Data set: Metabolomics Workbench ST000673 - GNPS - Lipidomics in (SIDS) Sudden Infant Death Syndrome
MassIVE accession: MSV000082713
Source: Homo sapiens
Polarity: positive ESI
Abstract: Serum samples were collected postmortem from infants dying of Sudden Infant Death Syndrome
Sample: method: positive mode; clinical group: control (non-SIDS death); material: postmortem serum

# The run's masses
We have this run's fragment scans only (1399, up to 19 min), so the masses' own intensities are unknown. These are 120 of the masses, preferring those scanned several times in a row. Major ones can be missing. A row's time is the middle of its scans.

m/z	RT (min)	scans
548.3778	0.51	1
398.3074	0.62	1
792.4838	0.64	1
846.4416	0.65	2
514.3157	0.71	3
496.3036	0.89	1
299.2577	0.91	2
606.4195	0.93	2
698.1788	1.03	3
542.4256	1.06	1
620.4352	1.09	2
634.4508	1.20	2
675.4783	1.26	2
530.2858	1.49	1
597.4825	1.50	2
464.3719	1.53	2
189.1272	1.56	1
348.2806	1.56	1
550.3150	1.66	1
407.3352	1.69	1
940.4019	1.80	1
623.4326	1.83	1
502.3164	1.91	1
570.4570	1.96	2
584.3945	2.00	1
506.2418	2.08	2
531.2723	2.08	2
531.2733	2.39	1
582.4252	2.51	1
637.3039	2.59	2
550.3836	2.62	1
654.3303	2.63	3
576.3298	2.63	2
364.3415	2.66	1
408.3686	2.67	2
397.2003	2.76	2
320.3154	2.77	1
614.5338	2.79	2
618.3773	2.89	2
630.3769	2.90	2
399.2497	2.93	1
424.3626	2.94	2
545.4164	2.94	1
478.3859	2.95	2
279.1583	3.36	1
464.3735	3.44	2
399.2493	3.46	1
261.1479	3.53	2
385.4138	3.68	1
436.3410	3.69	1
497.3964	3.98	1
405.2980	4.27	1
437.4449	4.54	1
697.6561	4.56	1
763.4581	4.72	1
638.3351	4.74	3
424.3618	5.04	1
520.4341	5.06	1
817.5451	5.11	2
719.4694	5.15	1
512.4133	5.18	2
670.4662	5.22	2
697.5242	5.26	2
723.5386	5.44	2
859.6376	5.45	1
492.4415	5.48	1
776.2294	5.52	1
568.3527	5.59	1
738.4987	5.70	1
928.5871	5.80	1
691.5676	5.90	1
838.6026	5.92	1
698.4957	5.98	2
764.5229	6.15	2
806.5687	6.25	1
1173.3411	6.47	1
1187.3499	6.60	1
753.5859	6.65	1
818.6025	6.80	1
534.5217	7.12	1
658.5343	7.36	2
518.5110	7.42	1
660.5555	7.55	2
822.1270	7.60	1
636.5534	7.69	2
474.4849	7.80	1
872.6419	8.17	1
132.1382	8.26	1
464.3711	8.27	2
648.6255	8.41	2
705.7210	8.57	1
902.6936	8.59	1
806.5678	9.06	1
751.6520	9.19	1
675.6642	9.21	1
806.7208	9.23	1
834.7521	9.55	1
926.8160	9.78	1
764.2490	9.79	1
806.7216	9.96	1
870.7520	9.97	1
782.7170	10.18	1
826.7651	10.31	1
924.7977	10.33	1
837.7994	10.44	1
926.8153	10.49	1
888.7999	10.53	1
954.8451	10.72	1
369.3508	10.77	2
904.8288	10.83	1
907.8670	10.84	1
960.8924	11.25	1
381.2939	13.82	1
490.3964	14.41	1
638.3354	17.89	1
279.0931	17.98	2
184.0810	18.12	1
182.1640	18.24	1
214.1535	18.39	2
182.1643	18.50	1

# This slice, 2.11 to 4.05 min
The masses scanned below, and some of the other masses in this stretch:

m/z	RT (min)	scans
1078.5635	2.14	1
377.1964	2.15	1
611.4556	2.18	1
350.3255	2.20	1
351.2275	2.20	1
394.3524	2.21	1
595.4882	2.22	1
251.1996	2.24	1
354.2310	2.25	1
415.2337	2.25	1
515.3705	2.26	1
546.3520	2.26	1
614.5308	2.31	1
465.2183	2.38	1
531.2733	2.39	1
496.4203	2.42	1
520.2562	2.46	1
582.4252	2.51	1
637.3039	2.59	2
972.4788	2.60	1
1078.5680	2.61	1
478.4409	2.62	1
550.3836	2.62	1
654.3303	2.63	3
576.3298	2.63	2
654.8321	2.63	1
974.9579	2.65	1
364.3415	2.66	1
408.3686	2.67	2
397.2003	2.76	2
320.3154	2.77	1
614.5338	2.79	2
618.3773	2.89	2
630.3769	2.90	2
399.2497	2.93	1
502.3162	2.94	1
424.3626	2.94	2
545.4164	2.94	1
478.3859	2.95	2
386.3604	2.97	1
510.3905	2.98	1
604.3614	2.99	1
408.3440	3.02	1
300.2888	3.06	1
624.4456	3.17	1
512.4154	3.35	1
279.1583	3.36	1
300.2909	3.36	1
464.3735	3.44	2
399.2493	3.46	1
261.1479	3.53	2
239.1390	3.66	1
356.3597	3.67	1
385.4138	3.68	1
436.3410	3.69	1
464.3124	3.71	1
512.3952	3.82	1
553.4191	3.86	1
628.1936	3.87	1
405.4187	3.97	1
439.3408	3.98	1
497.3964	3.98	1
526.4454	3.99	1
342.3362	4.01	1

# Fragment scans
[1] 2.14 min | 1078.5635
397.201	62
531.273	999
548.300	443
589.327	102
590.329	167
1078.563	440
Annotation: Tentative composition C66H80NO12+. Another ion of the same compound would help confirm this. Much of the strong signal is not assigned to this ion.

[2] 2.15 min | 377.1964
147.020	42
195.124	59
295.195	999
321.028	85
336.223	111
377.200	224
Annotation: Tentative composition C16H34NaO6S+. The call may need more than this one scan. (p = 0.68).
Peaks: 377.200 = C16H34NaO6S+ precursor | 295.195 = C14H31O4S+ loss of C2H3NaO2 | 195.124 = C8H19O5+
Candidates for C16H34O6S [M+Na]+, with the chance of each: 0.29 2-(2-dodecoxyethoxy)ethyl hydrogen sulfate, CCCCCCCCCCCCOCCOCCOS(=O)(=O)O | 0.71 none of these

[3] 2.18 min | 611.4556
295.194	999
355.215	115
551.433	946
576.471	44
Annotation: Neutral losses: C2H4O2 to 551.433. Candidate ion formulas, none certain: C41H59N2O2+, score 0.13. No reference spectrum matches.

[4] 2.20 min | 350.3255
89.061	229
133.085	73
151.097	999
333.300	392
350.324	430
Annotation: [M+NH4]+ of C19H40O4; a weak lead is 2-[2-(2-tridecoxyethoxy)ethoxy]ethanol, CCCCCCCCCCCCCOCCOCCOCCO or something close to it. (p = 0.51). Likely class: Organooxygen compounds.
Peaks: 350.324 = C19H44NO4+ precursor | 333.300 = C19H41O4+ loss of NH3 | 151.097 = C6H15O4+

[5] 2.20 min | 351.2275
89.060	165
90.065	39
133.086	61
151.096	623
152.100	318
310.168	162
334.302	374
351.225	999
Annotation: Fragments with one fitting formula: 133.086 C6H13O3+, 89.060 C4H9O2+. Commonly read as 89.060 (polyethylene glycol unit), though other structures fit. No formula scored well. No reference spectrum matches.

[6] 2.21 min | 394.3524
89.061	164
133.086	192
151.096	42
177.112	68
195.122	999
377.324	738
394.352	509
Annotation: Likely formula C21H44O5 ([M+NH4]+, ion C21H48NO5+). (p = 0.95). Likely class: Organooxygen compounds.
Peaks: 394.352 = C21H48NO5+ precursor | 377.324 = C21H45O5+ loss of NH3 | 195.122 = C8H19O5+ | 151.096 = C6H15O4+
Candidates for C21H44O5 [M+NH4]+, with the chance of each: 0.26 2-[2-[2-(2-tridecoxyethoxy)ethoxy]ethoxy]ethanol, CCCCCCCCCCCCCOCCOCCOCCOCCO | 0.03 2-[2-[2-[2-(11-methyldodecoxy)ethoxy]ethoxy]ethoxy]ethanol, CC(C)CCCCCCCCCCOCCOCCOCCOCCO | 0.71 none of these

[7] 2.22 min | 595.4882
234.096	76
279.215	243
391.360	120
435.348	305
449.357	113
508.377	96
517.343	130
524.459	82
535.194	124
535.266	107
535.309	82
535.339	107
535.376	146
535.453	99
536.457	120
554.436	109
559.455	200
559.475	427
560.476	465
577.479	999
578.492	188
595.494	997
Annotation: Likely formula C36H66O6 ([M+H]+, ion C36H67O6+). A better scan would help confirm this. (p = 0.71).
Peaks: 595.494 = C36H67O6+ precursor | 578.492 = C36H66O5+• | 577.479 = C36H65O5+ loss of H2O | 560.476 = C36H64O4+• | 559.475 = C36H63O4+ loss of 2 H2O | 435.348 = C27H47O4+ | 279.215 = C14H31O5+

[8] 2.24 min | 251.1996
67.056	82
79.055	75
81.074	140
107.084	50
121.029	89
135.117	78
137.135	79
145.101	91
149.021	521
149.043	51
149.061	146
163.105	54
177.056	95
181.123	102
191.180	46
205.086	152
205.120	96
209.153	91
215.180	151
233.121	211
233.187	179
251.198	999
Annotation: Neutral losses: 2 H2O to 215.180, C3H6 to 209.153. Fragments with one fitting formula: 135.117 C10H15+. No formula scored well. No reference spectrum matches.

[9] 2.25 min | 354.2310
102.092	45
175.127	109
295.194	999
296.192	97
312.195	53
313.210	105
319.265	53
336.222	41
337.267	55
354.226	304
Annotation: No formula scored well. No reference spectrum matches.

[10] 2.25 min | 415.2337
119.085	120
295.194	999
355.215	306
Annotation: Neutral losses: C2H4O2 to 355.215. Fragments with one fitting formula: 119.085 C9H11+. No formula scored well. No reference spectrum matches.

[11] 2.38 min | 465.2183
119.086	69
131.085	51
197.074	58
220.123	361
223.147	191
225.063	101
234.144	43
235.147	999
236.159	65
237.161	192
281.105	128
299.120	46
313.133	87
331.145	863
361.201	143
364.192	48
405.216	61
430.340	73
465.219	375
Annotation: Fragments with one fitting formula: 131.085 C10H11+, 119.086 C9H11+. Candidate ion formulas, none certain: C27H33N2O3S+, score 0.12. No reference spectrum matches.

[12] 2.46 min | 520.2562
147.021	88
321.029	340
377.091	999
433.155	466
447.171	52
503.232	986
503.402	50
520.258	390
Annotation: Level 4: C28H39N3O4 | [M+K]+.
Peaks: 520.258 = C28H39KN3O4+ precursor | 503.232 = C28H36KN2O4+ loss of NH3 | 447.171 = C24H28KN2O4+ loss of C4H11N | 433.155 = C23H26KN2O4+ loss of C5H13N | 377.091 = C19H18KN2O4+ | 321.029 = C15H10KN2O4+ | 147.021 = C7H8KO+

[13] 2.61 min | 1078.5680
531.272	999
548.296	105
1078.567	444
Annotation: Tentative composition C66H80NO12+. Another ion of the same compound would help confirm this. Much of the strong signal is not assigned to this ion.

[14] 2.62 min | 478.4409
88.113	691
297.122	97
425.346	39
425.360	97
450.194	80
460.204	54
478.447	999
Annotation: Fragments with one fitting formula: 88.113 C5H14N+. Candidate ion formulas, none certain: C34H56N+, score 0.21. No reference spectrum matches.

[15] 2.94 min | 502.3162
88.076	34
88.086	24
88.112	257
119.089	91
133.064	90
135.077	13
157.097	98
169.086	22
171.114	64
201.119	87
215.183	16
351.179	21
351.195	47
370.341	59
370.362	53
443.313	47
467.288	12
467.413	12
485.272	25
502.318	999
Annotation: Fragments with one fitting formula: 88.112 C5H14N+, 88.086 C3H10N3+, 88.076 C4H10NO+. No formula scored well. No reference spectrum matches.

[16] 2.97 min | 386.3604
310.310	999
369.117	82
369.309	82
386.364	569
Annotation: Tentative composition C23H48NO3+. (p = 0.76).
Peaks: 386.364 = C23H48NO3+ precursor | 310.310 = C20H40NO+ loss of C3H8O2

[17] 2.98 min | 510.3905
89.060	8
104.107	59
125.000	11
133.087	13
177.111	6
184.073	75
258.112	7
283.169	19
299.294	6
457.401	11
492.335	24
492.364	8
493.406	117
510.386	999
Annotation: Fragments with one fitting formula: 104.107 C5H14NO+, 89.060 C4H9O2+. Commonly read as 104.107 (choline), though other structures fit. No formula scored well. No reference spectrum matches.

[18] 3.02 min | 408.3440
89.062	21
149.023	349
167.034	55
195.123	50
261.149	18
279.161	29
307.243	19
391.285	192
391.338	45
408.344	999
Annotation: Tentative composition C23H47NNaO3+. Another ion of the same compound would help confirm this.

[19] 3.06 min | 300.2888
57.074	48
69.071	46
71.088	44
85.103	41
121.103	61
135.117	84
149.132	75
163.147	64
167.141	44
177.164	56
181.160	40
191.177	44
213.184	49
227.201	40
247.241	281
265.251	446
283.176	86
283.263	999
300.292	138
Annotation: Composition C18H38NO2+; not identified further. (p = 1.00).
Peaks: 300.292 = C18H38NO2+ precursor | 283.263 = C18H35O2+ loss of NH3 | 265.251 = C18H33O+ loss of H2O + NH3 | 247.241 = C18H31+ loss of 2 H2O + NH3 | 227.201 = C14H27O2+ loss of C4H11N | 213.184 = C13H25O2+ loss of C5H13N | 163.147 = C12H19+ | 149.132 = C11H17+ | 135.117 = C10H15+

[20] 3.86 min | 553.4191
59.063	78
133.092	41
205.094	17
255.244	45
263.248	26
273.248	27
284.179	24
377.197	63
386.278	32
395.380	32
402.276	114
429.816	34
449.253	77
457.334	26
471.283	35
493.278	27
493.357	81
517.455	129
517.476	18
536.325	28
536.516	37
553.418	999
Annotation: Tentative composition C31H57N2O6+. Another ion of the same compound would help confirm this.

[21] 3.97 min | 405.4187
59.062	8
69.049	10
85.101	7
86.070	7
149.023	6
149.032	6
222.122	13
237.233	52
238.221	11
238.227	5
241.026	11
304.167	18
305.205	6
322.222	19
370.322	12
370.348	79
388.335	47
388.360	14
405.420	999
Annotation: Fragments with one fitting formula: 86.070 C3H8N3+, 85.101 C6H13+. No formula scored well. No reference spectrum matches.

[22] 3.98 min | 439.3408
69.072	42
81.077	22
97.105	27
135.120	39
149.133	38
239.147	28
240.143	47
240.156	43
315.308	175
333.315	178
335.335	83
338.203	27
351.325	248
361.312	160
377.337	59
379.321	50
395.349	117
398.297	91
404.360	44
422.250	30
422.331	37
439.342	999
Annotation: Composition C26H47O5+; not identified further. Another ion of the same compound would help confirm this. (p = 0.93).
Peaks: 439.342 = C26H47O5+ precursor | 395.349 = C25H47O3+ loss of CO2 | 379.321 = C24H43O3+ loss of C2H4O2 | 361.312 = C24H41O2+ loss of C2H6O3 | 351.325 = C23H43O2+ loss of C3H4O3 | 333.315 = C23H41O+ | 149.133 = C11H17+

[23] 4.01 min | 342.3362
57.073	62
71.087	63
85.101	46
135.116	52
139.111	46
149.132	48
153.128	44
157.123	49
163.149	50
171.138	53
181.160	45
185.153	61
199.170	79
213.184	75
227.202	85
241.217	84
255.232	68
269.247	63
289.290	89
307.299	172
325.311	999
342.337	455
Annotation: Composition C21H44NO2+; not identified further. (p = 0.98).
Peaks: 342.337 = C21H44NO2+ precursor | 325.311 = C21H41O2+ loss of NH3 | 307.299 = C21H39O+ loss of H2O + NH3 | 289.290 = C21H37+ loss of 2 H2O + NH3 | 269.247 = C17H33O2+ loss of C4H11N | 255.232 = C16H31O2+ loss of C5H13N | 241.217 = C15H29O2+ | 227.202 = C14H27O2+ | 213.184 = C13H25O2+ | 199.170 = C12H23O2+ | 185.153 = C11H21O2+ | 181.160 = C12H21O+ | 171.138 = C10H19O2+ | 163.149 = C12H19+ | 157.123 = C9H17O2+ | 153.128 = C10H17O+ | 149.132 = C11H17+ | 139.111 = C9H15O+ | 135.116 = C10H15+ | 85.101 = C6H13+
Candidates for C21H40O2 [M+NH4]+, with the chance of each: 0.26 10-[(1R,2S)-2-octylcyclopropyl]decanoic acid, CCCCCCCCC1CC1CCCCCCCCCC(=O)O | 0.06 CCCCCCC1CC1CCCCCCCCCCCC(=O)O (in silico) | 0.68 none of these

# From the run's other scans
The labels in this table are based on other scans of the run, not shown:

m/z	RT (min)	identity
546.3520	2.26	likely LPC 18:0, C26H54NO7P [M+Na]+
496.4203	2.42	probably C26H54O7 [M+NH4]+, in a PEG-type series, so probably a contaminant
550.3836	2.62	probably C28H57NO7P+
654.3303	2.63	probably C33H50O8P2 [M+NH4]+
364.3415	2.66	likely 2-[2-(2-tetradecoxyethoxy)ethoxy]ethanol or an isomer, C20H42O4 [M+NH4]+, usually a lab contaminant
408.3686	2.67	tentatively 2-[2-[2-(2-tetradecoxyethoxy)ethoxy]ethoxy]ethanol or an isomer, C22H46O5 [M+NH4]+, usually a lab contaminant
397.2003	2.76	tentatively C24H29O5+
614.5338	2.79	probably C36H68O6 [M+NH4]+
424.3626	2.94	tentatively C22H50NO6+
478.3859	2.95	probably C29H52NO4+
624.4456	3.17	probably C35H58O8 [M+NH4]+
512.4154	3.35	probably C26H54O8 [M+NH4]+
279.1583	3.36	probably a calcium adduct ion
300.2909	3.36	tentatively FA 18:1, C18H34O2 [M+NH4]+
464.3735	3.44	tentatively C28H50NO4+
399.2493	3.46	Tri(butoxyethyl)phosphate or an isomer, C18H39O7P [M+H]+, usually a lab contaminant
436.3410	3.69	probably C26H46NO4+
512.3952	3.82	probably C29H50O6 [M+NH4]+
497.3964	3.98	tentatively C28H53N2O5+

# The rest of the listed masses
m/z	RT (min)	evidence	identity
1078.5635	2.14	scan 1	tentatively C66H80NO12+ (the spectrum may be mixed)
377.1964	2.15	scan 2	tentatively C16H34NaO6S+
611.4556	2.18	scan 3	unlabelled
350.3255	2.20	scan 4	tentatively 2-[2-(2-tridecoxyethoxy)ethoxy]ethanol or an isomer, C19H40O4 [M+NH4]+, usually a lab contaminant
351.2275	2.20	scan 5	unlabelled
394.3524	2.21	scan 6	probably C21H44O5 [M+NH4]+, in a PEG-type series, so probably a contaminant
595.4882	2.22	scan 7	probably C36H66O6 [M+H]+
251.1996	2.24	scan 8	unlabelled
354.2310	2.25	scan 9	unlabelled
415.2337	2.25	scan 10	unlabelled
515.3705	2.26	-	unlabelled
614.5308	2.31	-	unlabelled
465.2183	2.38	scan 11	unlabelled
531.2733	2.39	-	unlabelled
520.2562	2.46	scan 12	probably C28H39N3O4 [M+K]+
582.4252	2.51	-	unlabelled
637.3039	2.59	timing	probably [M+H]+ of the molecule that gives 654.3303 (C33H50O8P2)
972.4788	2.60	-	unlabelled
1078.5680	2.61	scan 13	tentatively C66H80NO12+ (the spectrum may be mixed)
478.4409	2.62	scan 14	unlabelled
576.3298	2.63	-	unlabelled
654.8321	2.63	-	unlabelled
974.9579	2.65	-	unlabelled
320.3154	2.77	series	likely an ethoxylated polymer, in a series with steps of C2H4O
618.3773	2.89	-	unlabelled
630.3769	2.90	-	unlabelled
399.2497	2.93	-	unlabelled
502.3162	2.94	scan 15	unlabelled
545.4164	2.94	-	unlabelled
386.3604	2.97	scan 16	tentatively C23H48NO3+
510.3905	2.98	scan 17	unlabelled
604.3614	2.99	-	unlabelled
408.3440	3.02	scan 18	tentatively C23H47NNaO3+
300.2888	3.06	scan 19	C18H38NO2+
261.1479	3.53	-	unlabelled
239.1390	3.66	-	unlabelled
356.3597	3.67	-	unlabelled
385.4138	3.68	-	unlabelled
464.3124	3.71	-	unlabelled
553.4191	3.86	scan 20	tentatively C31H57N2O6+
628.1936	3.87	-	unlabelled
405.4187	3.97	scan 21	unlabelled
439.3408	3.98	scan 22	probably C26H47O5+
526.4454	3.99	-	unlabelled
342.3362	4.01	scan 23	C21H44NO2+

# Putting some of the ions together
- At 2.63 min, 2 masses probably come from one molecule, C33H50O8P2: 654.3303 [M+NH4]+ and 637.3039 [M+H]+.